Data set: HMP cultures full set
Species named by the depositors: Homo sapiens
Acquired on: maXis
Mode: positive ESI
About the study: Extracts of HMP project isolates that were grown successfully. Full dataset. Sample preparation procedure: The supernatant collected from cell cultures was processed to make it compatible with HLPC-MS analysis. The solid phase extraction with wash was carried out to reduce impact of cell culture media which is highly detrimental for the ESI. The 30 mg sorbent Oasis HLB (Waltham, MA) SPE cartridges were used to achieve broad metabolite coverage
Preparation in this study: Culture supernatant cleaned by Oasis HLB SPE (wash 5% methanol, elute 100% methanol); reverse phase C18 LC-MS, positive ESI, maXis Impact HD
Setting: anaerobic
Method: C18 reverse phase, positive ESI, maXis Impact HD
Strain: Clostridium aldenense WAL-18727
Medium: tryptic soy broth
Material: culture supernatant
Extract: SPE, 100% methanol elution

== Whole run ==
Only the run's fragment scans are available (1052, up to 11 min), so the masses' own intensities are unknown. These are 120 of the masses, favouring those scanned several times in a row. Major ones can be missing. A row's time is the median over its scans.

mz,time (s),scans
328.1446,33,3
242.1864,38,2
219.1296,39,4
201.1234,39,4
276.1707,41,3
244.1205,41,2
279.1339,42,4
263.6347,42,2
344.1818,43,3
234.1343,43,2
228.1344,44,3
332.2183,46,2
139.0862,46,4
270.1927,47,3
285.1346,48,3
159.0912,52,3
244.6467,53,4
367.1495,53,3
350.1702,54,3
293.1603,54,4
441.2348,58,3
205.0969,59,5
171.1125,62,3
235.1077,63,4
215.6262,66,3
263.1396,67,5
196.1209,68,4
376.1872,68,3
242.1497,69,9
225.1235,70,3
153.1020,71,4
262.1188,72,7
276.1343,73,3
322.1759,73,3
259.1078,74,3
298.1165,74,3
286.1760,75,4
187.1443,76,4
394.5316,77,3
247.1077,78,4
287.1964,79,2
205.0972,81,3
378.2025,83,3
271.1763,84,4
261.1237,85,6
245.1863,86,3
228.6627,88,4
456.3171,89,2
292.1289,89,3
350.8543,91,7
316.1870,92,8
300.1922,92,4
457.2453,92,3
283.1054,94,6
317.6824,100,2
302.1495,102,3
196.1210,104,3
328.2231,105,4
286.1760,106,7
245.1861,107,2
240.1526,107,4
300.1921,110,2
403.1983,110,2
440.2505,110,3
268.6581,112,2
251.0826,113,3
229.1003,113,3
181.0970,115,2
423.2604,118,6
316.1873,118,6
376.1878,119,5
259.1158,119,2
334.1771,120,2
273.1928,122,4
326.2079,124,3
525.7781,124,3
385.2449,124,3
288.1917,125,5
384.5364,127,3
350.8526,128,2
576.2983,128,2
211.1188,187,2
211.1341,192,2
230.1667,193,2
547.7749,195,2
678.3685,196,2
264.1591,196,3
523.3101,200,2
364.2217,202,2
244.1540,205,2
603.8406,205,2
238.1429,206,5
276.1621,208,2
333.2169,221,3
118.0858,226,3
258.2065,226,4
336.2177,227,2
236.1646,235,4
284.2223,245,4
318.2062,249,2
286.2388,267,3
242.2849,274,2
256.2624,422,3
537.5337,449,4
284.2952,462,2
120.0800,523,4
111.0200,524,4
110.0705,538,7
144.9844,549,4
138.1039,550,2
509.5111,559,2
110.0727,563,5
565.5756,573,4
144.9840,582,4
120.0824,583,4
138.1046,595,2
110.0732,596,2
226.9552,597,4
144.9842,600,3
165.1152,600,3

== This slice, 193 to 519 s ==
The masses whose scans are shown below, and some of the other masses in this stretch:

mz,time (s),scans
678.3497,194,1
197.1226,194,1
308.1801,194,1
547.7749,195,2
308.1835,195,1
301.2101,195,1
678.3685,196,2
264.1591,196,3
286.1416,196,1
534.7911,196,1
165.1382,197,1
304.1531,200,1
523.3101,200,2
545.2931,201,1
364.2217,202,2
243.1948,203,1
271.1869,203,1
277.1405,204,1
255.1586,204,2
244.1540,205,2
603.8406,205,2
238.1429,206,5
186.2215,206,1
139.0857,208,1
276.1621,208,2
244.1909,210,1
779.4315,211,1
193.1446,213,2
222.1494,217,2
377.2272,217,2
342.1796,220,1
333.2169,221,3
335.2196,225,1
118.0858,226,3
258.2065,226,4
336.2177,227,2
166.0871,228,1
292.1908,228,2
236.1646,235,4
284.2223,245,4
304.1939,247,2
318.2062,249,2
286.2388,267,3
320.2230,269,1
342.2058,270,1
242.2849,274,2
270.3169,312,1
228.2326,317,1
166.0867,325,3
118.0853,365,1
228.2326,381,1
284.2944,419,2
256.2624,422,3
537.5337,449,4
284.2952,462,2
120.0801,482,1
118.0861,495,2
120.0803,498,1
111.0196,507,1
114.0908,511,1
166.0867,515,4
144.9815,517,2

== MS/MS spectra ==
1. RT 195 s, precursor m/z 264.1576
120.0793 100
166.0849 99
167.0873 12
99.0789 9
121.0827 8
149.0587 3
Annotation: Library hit: Phe-C6:0; C15H21NO3; [M+H]+; CCCCCC(=O)NC(Cc1ccccc1)C(=O)O.
Annotated peaks: 166.0849 C9H12NO2+ (loss of C6H10O); 149.0587 C9H9O2+ (loss of C6H13NO); 120.0793 C8H10N+ phenylalanine immonium

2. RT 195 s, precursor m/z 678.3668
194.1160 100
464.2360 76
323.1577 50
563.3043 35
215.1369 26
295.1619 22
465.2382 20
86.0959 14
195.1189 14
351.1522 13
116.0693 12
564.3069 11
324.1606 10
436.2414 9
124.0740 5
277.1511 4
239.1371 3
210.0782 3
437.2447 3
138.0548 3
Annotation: Tentative composition C33H52N5O10+. Estimated probability 0.82.
Annotated peaks: 563.3043 C28H43N4O8+ (loss of C5H9NO2); 277.1511 C10H21N4O5+; 194.1160 C11H16NO2+; 86.0959 C5H12N+

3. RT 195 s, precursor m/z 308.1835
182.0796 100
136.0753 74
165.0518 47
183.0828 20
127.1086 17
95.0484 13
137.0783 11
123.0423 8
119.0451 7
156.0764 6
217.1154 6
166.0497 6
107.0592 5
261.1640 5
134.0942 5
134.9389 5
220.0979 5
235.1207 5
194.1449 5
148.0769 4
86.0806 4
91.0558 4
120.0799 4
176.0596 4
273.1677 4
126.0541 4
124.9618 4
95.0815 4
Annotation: [M+H]+ of C17H25NO4; a weak lead is Tyr-C8:0, CCCCCCCC(=O)NC(Cc1ccc(O)cc1)C(=O)O or something close to it. This scan alone may not settle the call. Estimated probability 0.70.
Annotated peaks: 220.0979 C12H14NO3+ (loss of C5H12O); 182.0796 C9H12NO3+ (loss of C8H14O); 166.0497 C8H8NO3+ (loss of C9H18O); 136.0753 C8H10NO+ (loss of C9H16O3); 126.0541 C6H8NO2+ (loss of C11H18O2); 120.0799 C8H10N+ (loss of C9H16O4); 95.0484 C6H7O+
Structure candidates for C17H25NO4 [M+H]+, most likely first: Tyr-C8:0, CCCCCCCC(=O)NC(Cc1ccc(O)cc1)C(=O)O, p=0.38; CCC(C)CCCC(=O)NC(Cc1ccc(O)cc1)C(=O)O (in silico), p=0.03; none of these, p=0.59

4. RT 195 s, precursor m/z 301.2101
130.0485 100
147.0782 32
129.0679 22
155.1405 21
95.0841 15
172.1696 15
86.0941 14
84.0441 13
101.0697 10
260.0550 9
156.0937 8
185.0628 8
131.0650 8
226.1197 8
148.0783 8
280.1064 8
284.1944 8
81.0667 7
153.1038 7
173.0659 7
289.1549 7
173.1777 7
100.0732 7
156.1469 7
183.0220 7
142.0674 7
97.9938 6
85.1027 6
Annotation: [M+H]+ of C15H28N2O4; probably Gln-C10:0, CCCCCCCCCC(=O)NC(CCC(N)=O)C(=O)O or a near isomer. Estimated probability 0.75. Likely class: Carboxylic acids and derivatives.
Annotated peaks: 172.1696 C10H22NO+ (loss of C5H7NO3); 130.0485 C5H8NO3+ (loss of C10H21NO); 101.0697 C4H9N2O+; 95.0841 C7H11+; 84.0441 C4H6NO+
Structure candidates for C15H28N2O4 [M+H]+, most likely first: Gln-C10:0, CCCCCCCCCC(=O)NC(CCC(N)=O)C(=O)O, p=0.31; none of these, p=0.69

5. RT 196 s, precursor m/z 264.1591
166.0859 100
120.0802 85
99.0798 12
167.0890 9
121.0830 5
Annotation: Phe-C6:0, C15H21NO3, [M+H]+, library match (level 2). SMILES CCCCCC(=O)NC(Cc1ccccc1)C(=O)O.
Annotated peaks: 166.0859 C9H12NO2+ (loss of C6H10O); 120.0802 C8H10N+ phenylalanine immonium; 99.0798 C6H11O+ (loss of C9H11NO2)

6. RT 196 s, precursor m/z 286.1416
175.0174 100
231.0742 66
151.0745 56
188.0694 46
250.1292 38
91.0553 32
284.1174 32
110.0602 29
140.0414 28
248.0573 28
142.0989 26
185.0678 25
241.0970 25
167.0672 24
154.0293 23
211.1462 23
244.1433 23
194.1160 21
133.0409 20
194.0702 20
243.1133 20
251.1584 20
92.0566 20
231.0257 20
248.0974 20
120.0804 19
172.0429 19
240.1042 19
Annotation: Comes out with scan 1, and together they fit one molecule, C15H21NO3, as [M+H]+ there and [M+Na]+ here. Without that clue: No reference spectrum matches. Formula: undetermined. Fragments with one fitting formula: 120.0804 C8H10N+. Often a marker: 120.0804 (phenylalanine immonium); isomers are possible.

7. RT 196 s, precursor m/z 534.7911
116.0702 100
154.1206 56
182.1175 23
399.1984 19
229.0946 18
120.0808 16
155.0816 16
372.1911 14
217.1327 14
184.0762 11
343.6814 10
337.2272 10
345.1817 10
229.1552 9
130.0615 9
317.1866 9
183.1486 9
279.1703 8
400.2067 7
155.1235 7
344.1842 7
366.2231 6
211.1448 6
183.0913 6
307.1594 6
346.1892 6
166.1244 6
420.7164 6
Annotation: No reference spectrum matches. Formula: undetermined. Fragments with one fitting formula: 120.0808 C8H10N+, 116.0702 C5H10NO2+. Often a marker: 120.0808 (phenylalanine immonium); isomers are possible.

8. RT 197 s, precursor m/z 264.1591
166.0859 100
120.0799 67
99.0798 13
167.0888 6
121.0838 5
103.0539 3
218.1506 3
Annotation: Level 2: Phe-C6:0 | C15H21NO3 | [M+H]+ | CCCCCC(=O)NC(Cc1ccccc1)C(=O)O.
Annotated peaks: 166.0859 C9H12NO2+ (loss of C6H10O); 120.0799 C8H10N+ phenylalanine immonium; 103.0539 C8H7+ (loss of C7H15NO3); 99.0798 C6H11O+ (loss of C9H11NO2)

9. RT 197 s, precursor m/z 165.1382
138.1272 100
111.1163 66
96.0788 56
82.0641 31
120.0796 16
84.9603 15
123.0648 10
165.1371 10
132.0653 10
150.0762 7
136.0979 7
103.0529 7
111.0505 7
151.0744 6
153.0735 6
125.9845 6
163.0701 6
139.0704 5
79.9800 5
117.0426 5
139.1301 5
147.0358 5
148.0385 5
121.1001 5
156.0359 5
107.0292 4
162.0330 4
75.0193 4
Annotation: Likely formula C10H16N2 ([M+H]+, ion C10H17N2+). This scan alone may not settle the call. Estimated probability 0.81.
Annotated peaks: 165.1371 precursor; 138.1272 C9H16N+ (loss of HCN); 121.1001 C9H13+ (loss of CH4N2); 120.0796 C8H10N+ (loss of C2H7N); 111.1163 C8H15+ (loss of C2H2N2); 82.0641 C5H8N+ (loss of C5H9N)

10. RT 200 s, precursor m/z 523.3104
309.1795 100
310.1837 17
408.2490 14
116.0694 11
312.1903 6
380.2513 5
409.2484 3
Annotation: Likely formula C26H42N4O7 ([M+H]+, ion C26H43N4O7+). Estimated probability 0.90.
Annotated peaks: 408.2490 C21H34N3O5+ (loss of C5H9NO2); 309.1795 C16H25N2O4+; 116.0694 C5H10NO2+

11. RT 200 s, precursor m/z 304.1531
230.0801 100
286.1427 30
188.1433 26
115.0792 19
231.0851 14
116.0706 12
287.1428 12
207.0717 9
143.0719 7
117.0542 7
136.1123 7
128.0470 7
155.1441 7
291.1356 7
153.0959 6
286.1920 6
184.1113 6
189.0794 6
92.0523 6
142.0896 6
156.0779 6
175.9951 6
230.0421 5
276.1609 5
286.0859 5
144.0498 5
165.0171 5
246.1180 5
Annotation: Tentative composition C17H22NO4+. Estimated probability 0.87.
Annotated peaks: 286.1427 C17H20NO3+ (loss of H2O); 230.0801 C13H12NO3+ (loss of C4H10O); 188.1433 C13H18N+ (loss of C4H4O4); 184.1113 C13H14N+ (loss of C4H8O4); 165.0171 C8H5O4+ (loss of C9H17N); 136.1123 C9H14N+ (loss of C8H8O4); 117.0542 C5H9O3+ (loss of C12H13NO); 116.0706 C5H10NO2+ (loss of C12H12O2)
Structure candidates for C17H21NO4 [M+H]+, most likely first: Hydromorphinol, CN1CCC23c4c5ccc(O)c4OC2C(O)CCC3(O)C1C5, p=0.24; CCc1cc2c(cc1=COCC(C)C)NC=C(C(=O)O)C=2O, p=0.03; none of these, p=0.73

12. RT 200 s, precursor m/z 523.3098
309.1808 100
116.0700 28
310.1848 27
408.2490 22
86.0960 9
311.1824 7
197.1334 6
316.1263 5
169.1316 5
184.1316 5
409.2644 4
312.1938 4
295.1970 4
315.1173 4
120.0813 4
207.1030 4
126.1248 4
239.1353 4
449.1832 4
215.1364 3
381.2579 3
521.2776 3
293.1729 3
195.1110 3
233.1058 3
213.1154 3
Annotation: Likely formula C26H42N4O7 ([M+H]+, ion C26H43N4O7+). This scan alone may not settle the call. Estimated probability 0.89.
Annotated peaks: 409.2644 C17H37N4O7+ (loss of C9H6); 408.2490 C21H34N3O5+ (loss of C5H9NO2); 315.1173 C13H19N2O7+; 312.1938 C20H26NO2+; 309.1808 C16H25N2O4+; 295.1970 C11H27N4O5+; 197.1334 C15H17+; 120.0813 C8H10N+; 116.0700 C5H10NO2+; 86.0960 C5H12N+

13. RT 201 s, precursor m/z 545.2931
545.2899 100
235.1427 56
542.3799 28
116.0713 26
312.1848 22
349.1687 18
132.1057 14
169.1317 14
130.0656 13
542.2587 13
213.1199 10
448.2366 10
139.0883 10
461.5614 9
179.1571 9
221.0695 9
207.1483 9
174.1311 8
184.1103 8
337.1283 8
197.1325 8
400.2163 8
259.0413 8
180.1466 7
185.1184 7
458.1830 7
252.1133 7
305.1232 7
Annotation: Appears at about the same time as scan 10, and together they fit one molecule, C26H42N4O7, as [M+H]+ there and [M+Na]+ here. The ion is then C26H42N4NaO7+.
Annotated peaks: 545.2899 precursor; 337.1283 C17H21O7+; 252.1133 C15H14N3O+; 207.1483 C12H19N2O+; 197.1325 C15H17+; 180.1466 C8H19N3Na+; 169.1317 C7H18N2NaO+; 130.0656 C9H8N+; 116.0713 C5H10NO2+

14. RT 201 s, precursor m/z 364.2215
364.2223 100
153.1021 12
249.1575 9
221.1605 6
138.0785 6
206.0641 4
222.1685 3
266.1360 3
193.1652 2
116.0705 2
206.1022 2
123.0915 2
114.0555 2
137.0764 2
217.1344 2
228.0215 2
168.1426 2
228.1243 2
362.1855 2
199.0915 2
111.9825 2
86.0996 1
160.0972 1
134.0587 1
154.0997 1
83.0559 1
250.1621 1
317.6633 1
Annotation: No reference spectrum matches. Formula: undetermined. Fragments with one fitting formula: 160.0972 C7H14NO3+, 123.0915 C7H11N2+, 116.0705 C5H10NO2+, 114.0555 C5H8NO2+.

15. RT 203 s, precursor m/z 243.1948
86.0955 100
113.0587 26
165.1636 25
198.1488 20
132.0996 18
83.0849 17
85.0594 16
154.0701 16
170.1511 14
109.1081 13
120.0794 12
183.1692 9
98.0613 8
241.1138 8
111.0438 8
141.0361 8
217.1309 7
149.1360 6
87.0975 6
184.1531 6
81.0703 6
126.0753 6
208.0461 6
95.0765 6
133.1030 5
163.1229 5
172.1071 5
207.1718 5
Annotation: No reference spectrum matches. Formula: undetermined. Fragments with one fitting formula: 165.1636 C12H21+, 83.0849 C6H11+, 81.0703 C6H9+.

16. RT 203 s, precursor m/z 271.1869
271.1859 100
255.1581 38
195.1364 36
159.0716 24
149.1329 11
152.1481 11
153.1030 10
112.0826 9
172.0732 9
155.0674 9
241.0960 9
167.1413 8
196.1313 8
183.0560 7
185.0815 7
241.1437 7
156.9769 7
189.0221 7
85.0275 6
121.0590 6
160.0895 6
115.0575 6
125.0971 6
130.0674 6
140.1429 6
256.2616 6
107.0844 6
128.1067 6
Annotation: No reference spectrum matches. Formula: undetermined. Fragments with one fitting formula: 140.1429 C9H18N+.

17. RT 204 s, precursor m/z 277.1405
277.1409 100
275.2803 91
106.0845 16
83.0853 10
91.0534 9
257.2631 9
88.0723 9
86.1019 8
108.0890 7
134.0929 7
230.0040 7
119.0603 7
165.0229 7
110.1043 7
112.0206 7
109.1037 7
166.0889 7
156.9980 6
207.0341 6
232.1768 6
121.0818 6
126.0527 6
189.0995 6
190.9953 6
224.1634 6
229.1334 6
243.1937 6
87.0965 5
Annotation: Ion formula C14H22NaO4+; adduct and structure open. Another ion of the same compound would help confirm this.

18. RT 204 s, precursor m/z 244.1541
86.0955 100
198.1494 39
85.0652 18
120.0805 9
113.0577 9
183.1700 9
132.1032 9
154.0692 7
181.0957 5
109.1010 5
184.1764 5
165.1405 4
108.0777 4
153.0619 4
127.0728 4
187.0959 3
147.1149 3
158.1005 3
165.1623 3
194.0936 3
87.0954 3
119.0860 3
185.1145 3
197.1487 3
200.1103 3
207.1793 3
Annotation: Ion formula C12H22NO4+; adduct and structure open. Estimated probability 1.00. Likely class: Carboxylic acids and derivatives.
Annotated peaks: 198.1494 C11H20NO2+ (loss of CH2O2); 120.0805 C8H10N+; 109.1010 C8H13+ (loss of C4H9NO4); 86.0955 C5H12N+ (loss of C7H10O4); 85.0652 C5H9O+ (loss of C7H13NO3)

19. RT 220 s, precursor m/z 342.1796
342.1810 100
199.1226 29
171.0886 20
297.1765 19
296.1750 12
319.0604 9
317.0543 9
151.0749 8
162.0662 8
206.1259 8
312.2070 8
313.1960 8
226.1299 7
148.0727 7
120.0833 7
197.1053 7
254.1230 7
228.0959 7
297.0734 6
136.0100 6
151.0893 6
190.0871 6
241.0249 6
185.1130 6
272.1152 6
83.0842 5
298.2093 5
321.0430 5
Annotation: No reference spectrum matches. Formula: undetermined. Precursor loses CH2O2 to 296.1750. Fragments with one fitting formula: 83.0842 C6H11+.

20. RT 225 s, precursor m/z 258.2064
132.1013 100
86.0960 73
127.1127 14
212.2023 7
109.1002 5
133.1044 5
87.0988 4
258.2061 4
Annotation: Likely formula C14H27NO3 ([M+H]+, ion C14H28NO3+). Estimated probability 1.00. Likely class: Carboxylic acids and derivatives.
Annotated peaks: 258.2061 precursor; 132.1013 C6H14NO2+ (loss of C8H14O); 109.1002 C8H13+ (loss of C6H15NO3); 86.0960 C5H12N+ (loss of C9H16O3)
Structure candidates for C14H27NO3 [M+H]+, most likely first: Leu-C8:0, CCCCCCCC(=O)NC(CC(C)C)C(=O)O, p=0.14; 3-methyl-2-(octanoylamino)pentanoic acid, CCCCCCCC(=O)NC(C(=O)O)C(C)CC (in silico), p=0.06; none of these, p=0.80

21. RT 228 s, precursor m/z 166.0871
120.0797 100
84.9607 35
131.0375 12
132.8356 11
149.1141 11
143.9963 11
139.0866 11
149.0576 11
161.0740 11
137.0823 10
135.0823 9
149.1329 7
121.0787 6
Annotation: Likely formula C9H11NO2 ([M+H]+, ion C9H12NO2+).

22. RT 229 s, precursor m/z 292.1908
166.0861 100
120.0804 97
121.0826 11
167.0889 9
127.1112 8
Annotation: Level 2: Phe-C8:0 | C17H25NO3 | [M+H]+ | CCCCCCCC(=O)NC(Cc1ccccc1)C(=O)O.
Annotated peaks: 166.0861 C9H12NO2+ (loss of C8H14O); 127.1112 C8H15O+ (loss of C9H11NO2); 120.0804 C8H10N+ phenylalanine immonium

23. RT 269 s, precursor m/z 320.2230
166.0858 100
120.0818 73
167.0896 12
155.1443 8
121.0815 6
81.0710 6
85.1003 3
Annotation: [M+H]+ of C19H29NO3; a weak lead is Phe-C10:0, CCCCCCCCCC(=O)NC(Cc1ccccc1)C(=O)O or something close to it. This scan alone may not settle the call. Estimated probability 0.69.
Annotated peaks: 166.0858 C9H12NO2+ (loss of C10H18O)
Structure candidates for C19H29NO3 [M+H]+, most likely first: Phe-C10:0, CCCCCCCCCC(=O)NC(Cc1ccccc1)C(=O)O, p=0.39; none of these, p=0.61

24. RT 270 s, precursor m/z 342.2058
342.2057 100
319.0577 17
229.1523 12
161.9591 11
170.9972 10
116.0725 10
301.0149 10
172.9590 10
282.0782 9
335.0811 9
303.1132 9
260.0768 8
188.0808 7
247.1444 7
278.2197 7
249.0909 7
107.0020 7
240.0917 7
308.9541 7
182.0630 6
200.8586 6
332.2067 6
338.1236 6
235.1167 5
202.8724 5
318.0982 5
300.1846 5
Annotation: Comes out with scan 23, and the two masses fit one molecule, C19H29NO3, as [M+H]+ there and [M+Na]+ here. So this ion is probably C19H29NNaO3+.

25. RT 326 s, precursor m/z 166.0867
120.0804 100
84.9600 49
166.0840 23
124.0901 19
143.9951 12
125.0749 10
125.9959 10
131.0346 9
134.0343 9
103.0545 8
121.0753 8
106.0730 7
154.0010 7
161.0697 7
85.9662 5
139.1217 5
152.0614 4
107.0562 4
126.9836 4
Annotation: Likely formula C9H11NO2 ([M+H]+, ion C9H12NO2+). Estimated probability 0.96.
Annotated peaks: 166.0840 precursor; 120.0804 C8H10N+ (loss of CH2O2); 103.0545 C8H7+ (loss of CH5NO2)
Structure candidates for C9H11NO2 [M+H]+, most likely first: Phenylalanine, NC(Cc1ccccc1)C(=O)O, p=0.34; none of these, p=0.66

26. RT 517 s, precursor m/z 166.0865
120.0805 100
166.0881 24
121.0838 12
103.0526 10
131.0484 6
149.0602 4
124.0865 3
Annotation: [M+H]+, C9H11NO2, NC(Cc1ccccc1)C(=O)O, Phenylalanine [level 2]. Class: Organic acids and derivatives / Carboxylic acids and derivatives.
Annotated peaks: 149.0602 C9H9O2+ (loss of NH3); 131.0484 C9H7O+ (loss of H2O + NH3); 120.0805 C8H10N+ (loss of CH2O2)

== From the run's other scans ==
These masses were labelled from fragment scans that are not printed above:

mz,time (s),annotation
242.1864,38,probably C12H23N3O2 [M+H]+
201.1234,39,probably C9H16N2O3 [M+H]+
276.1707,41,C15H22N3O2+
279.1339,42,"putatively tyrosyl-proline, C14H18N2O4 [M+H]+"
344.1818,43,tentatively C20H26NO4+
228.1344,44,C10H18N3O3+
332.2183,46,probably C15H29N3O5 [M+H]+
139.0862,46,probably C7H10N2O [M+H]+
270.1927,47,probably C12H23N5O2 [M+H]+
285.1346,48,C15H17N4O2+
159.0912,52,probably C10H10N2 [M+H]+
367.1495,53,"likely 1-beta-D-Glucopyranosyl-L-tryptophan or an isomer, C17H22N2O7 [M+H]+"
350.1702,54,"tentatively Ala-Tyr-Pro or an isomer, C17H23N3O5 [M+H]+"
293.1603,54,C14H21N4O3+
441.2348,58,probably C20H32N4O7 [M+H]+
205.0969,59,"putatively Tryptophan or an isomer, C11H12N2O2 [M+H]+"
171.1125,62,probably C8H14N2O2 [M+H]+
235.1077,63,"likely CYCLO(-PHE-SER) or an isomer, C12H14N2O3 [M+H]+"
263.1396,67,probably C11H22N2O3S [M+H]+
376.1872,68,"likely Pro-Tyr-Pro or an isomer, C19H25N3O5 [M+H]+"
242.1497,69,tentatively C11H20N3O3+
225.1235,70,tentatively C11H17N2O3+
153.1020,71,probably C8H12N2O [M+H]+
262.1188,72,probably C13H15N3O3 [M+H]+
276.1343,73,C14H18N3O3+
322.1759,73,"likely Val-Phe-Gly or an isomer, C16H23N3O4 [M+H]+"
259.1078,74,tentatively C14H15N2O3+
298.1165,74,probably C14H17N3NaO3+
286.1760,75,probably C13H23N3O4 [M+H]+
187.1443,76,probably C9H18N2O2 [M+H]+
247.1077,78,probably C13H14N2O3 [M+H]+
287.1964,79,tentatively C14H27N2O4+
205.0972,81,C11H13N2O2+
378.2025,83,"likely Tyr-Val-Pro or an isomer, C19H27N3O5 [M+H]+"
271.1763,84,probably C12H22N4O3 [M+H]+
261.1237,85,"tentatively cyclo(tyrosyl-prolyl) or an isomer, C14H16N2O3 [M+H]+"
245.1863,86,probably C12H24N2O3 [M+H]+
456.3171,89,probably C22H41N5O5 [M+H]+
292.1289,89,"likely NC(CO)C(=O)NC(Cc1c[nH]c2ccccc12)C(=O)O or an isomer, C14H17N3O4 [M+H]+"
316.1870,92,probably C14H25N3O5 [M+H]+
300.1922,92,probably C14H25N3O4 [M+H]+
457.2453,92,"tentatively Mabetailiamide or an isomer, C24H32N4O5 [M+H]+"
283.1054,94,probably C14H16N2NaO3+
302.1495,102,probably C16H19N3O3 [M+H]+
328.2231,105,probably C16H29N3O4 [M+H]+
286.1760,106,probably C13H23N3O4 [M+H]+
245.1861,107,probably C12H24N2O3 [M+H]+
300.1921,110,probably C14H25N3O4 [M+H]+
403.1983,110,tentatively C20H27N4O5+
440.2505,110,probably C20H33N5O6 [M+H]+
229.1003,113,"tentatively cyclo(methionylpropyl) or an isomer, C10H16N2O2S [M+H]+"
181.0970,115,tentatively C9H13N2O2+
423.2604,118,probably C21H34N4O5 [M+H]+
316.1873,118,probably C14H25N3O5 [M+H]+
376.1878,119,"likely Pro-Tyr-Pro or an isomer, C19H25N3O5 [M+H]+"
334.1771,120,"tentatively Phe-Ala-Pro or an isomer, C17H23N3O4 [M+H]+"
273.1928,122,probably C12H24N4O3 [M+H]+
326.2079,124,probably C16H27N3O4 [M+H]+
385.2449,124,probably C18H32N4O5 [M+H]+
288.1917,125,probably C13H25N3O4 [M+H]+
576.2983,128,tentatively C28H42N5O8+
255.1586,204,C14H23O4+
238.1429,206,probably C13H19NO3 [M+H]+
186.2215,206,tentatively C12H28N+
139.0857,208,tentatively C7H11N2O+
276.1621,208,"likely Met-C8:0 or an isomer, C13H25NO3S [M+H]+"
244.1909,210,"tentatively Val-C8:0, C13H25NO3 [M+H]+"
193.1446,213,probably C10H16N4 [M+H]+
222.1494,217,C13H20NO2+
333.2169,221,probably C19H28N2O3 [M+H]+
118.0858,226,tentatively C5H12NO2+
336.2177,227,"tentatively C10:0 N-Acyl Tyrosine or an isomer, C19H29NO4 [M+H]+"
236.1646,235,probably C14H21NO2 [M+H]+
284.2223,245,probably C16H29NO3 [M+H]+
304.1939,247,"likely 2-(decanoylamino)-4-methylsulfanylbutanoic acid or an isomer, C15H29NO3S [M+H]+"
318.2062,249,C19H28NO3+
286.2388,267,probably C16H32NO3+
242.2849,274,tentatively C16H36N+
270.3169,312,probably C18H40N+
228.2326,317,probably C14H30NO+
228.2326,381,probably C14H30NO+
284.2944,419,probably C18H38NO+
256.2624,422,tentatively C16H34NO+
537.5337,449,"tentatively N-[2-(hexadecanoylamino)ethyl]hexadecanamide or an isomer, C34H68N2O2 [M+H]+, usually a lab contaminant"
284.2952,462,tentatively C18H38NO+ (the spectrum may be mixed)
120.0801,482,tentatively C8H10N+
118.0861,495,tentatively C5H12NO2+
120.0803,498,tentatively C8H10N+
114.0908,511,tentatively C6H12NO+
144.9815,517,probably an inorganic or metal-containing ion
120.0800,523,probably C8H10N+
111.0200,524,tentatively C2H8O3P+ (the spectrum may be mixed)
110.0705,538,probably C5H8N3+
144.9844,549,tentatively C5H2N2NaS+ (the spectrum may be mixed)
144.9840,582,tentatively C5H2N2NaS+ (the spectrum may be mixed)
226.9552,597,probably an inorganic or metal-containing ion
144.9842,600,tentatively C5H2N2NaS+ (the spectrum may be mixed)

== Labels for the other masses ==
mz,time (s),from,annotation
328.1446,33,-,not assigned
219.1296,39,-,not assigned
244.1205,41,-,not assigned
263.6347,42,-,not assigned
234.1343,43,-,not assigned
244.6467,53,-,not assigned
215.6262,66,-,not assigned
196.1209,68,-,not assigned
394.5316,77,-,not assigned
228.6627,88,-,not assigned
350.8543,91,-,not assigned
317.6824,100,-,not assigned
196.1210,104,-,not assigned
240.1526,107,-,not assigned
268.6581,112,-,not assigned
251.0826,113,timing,probably [M+Na]+ of the molecule that gives 229.1003 (tentatively cyclo(methionylpropyl) or an isomer)
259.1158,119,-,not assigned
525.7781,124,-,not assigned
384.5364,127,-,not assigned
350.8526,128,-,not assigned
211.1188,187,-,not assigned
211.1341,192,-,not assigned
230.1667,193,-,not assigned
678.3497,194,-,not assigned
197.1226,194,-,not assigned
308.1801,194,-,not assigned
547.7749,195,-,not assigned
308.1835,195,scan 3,"tentatively Tyr-C8:0 or an isomer, C17H25NO4 [M+H]+"
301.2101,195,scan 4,"likely Gln-C10:0 or an isomer, C15H28N2O4 [M+H]+"
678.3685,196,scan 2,tentatively C33H52N5O10+
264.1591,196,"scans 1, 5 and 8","putatively Phe-C6:0, C15H21NO3 [M+H]+"
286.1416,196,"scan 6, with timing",probably [M+Na]+ of the molecule that gives 264.1591 (putatively Phe-C6:0)
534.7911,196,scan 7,not assigned
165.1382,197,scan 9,probably C10H16N2 [M+H]+
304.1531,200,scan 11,tentatively C17H22NO4+
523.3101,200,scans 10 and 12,probably C26H42N4O7 [M+H]+
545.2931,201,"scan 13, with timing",probably [M+Na]+ of the molecule that gives 523.3101 (C26H42N4O7)
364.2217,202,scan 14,not assigned
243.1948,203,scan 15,not assigned
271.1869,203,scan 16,not assigned
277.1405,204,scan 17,probably C14H22NaO4+
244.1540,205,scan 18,C12H22NO4+
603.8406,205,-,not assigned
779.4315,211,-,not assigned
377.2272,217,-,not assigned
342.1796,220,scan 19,not assigned
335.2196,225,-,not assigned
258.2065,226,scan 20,probably C14H27NO3 [M+H]+
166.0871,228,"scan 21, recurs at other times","probably C9H11NO2 [M+H]+ (perhaps background, or a peak's tail)"
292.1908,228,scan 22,"putatively Phe-C8:0, C17H25NO3 [M+H]+"
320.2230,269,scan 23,"tentatively Phe-C10:0 or an isomer, C19H29NO3 [M+H]+"
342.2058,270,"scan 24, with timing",probably [M+Na]+ of the molecule that gives 320.2230 (tentatively Phe-C10:0 or an isomer)
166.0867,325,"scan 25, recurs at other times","probably C9H11NO2 [M+H]+ (perhaps background, or a peak's tail)"
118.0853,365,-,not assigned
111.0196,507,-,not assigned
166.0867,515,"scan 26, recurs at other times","putatively Phenylalanine, C9H11NO2 [M+H]+ (perhaps background, or a peak's tail)"
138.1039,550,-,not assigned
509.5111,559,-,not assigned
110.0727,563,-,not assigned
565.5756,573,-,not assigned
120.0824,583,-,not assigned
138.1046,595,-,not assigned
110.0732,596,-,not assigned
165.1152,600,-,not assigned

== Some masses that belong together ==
- At 113 s, 2 masses probably come from one molecule, tentatively cyclo(methionylpropyl) or an isomer (C10H16N2O2S): 229.1003 [M+H]+ and 251.0826 [M+Na]+.
- At 196 s, 2 masses probably come from one molecule, putatively Phe-C6:0 (C15H21NO3): 264.1591 [M+H]+ and 286.1416 [M+Na]+.
- At 200 s, 2 masses probably come from one molecule, C26H42N4O7: 523.3101 [M+H]+ and 545.2931 [M+Na]+.
- At 269 s, 2 masses probably come from one molecule, tentatively Phe-C10:0 or an isomer (C19H29NO3): 320.2230 [M+H]+ and 342.2058 [M+Na]+.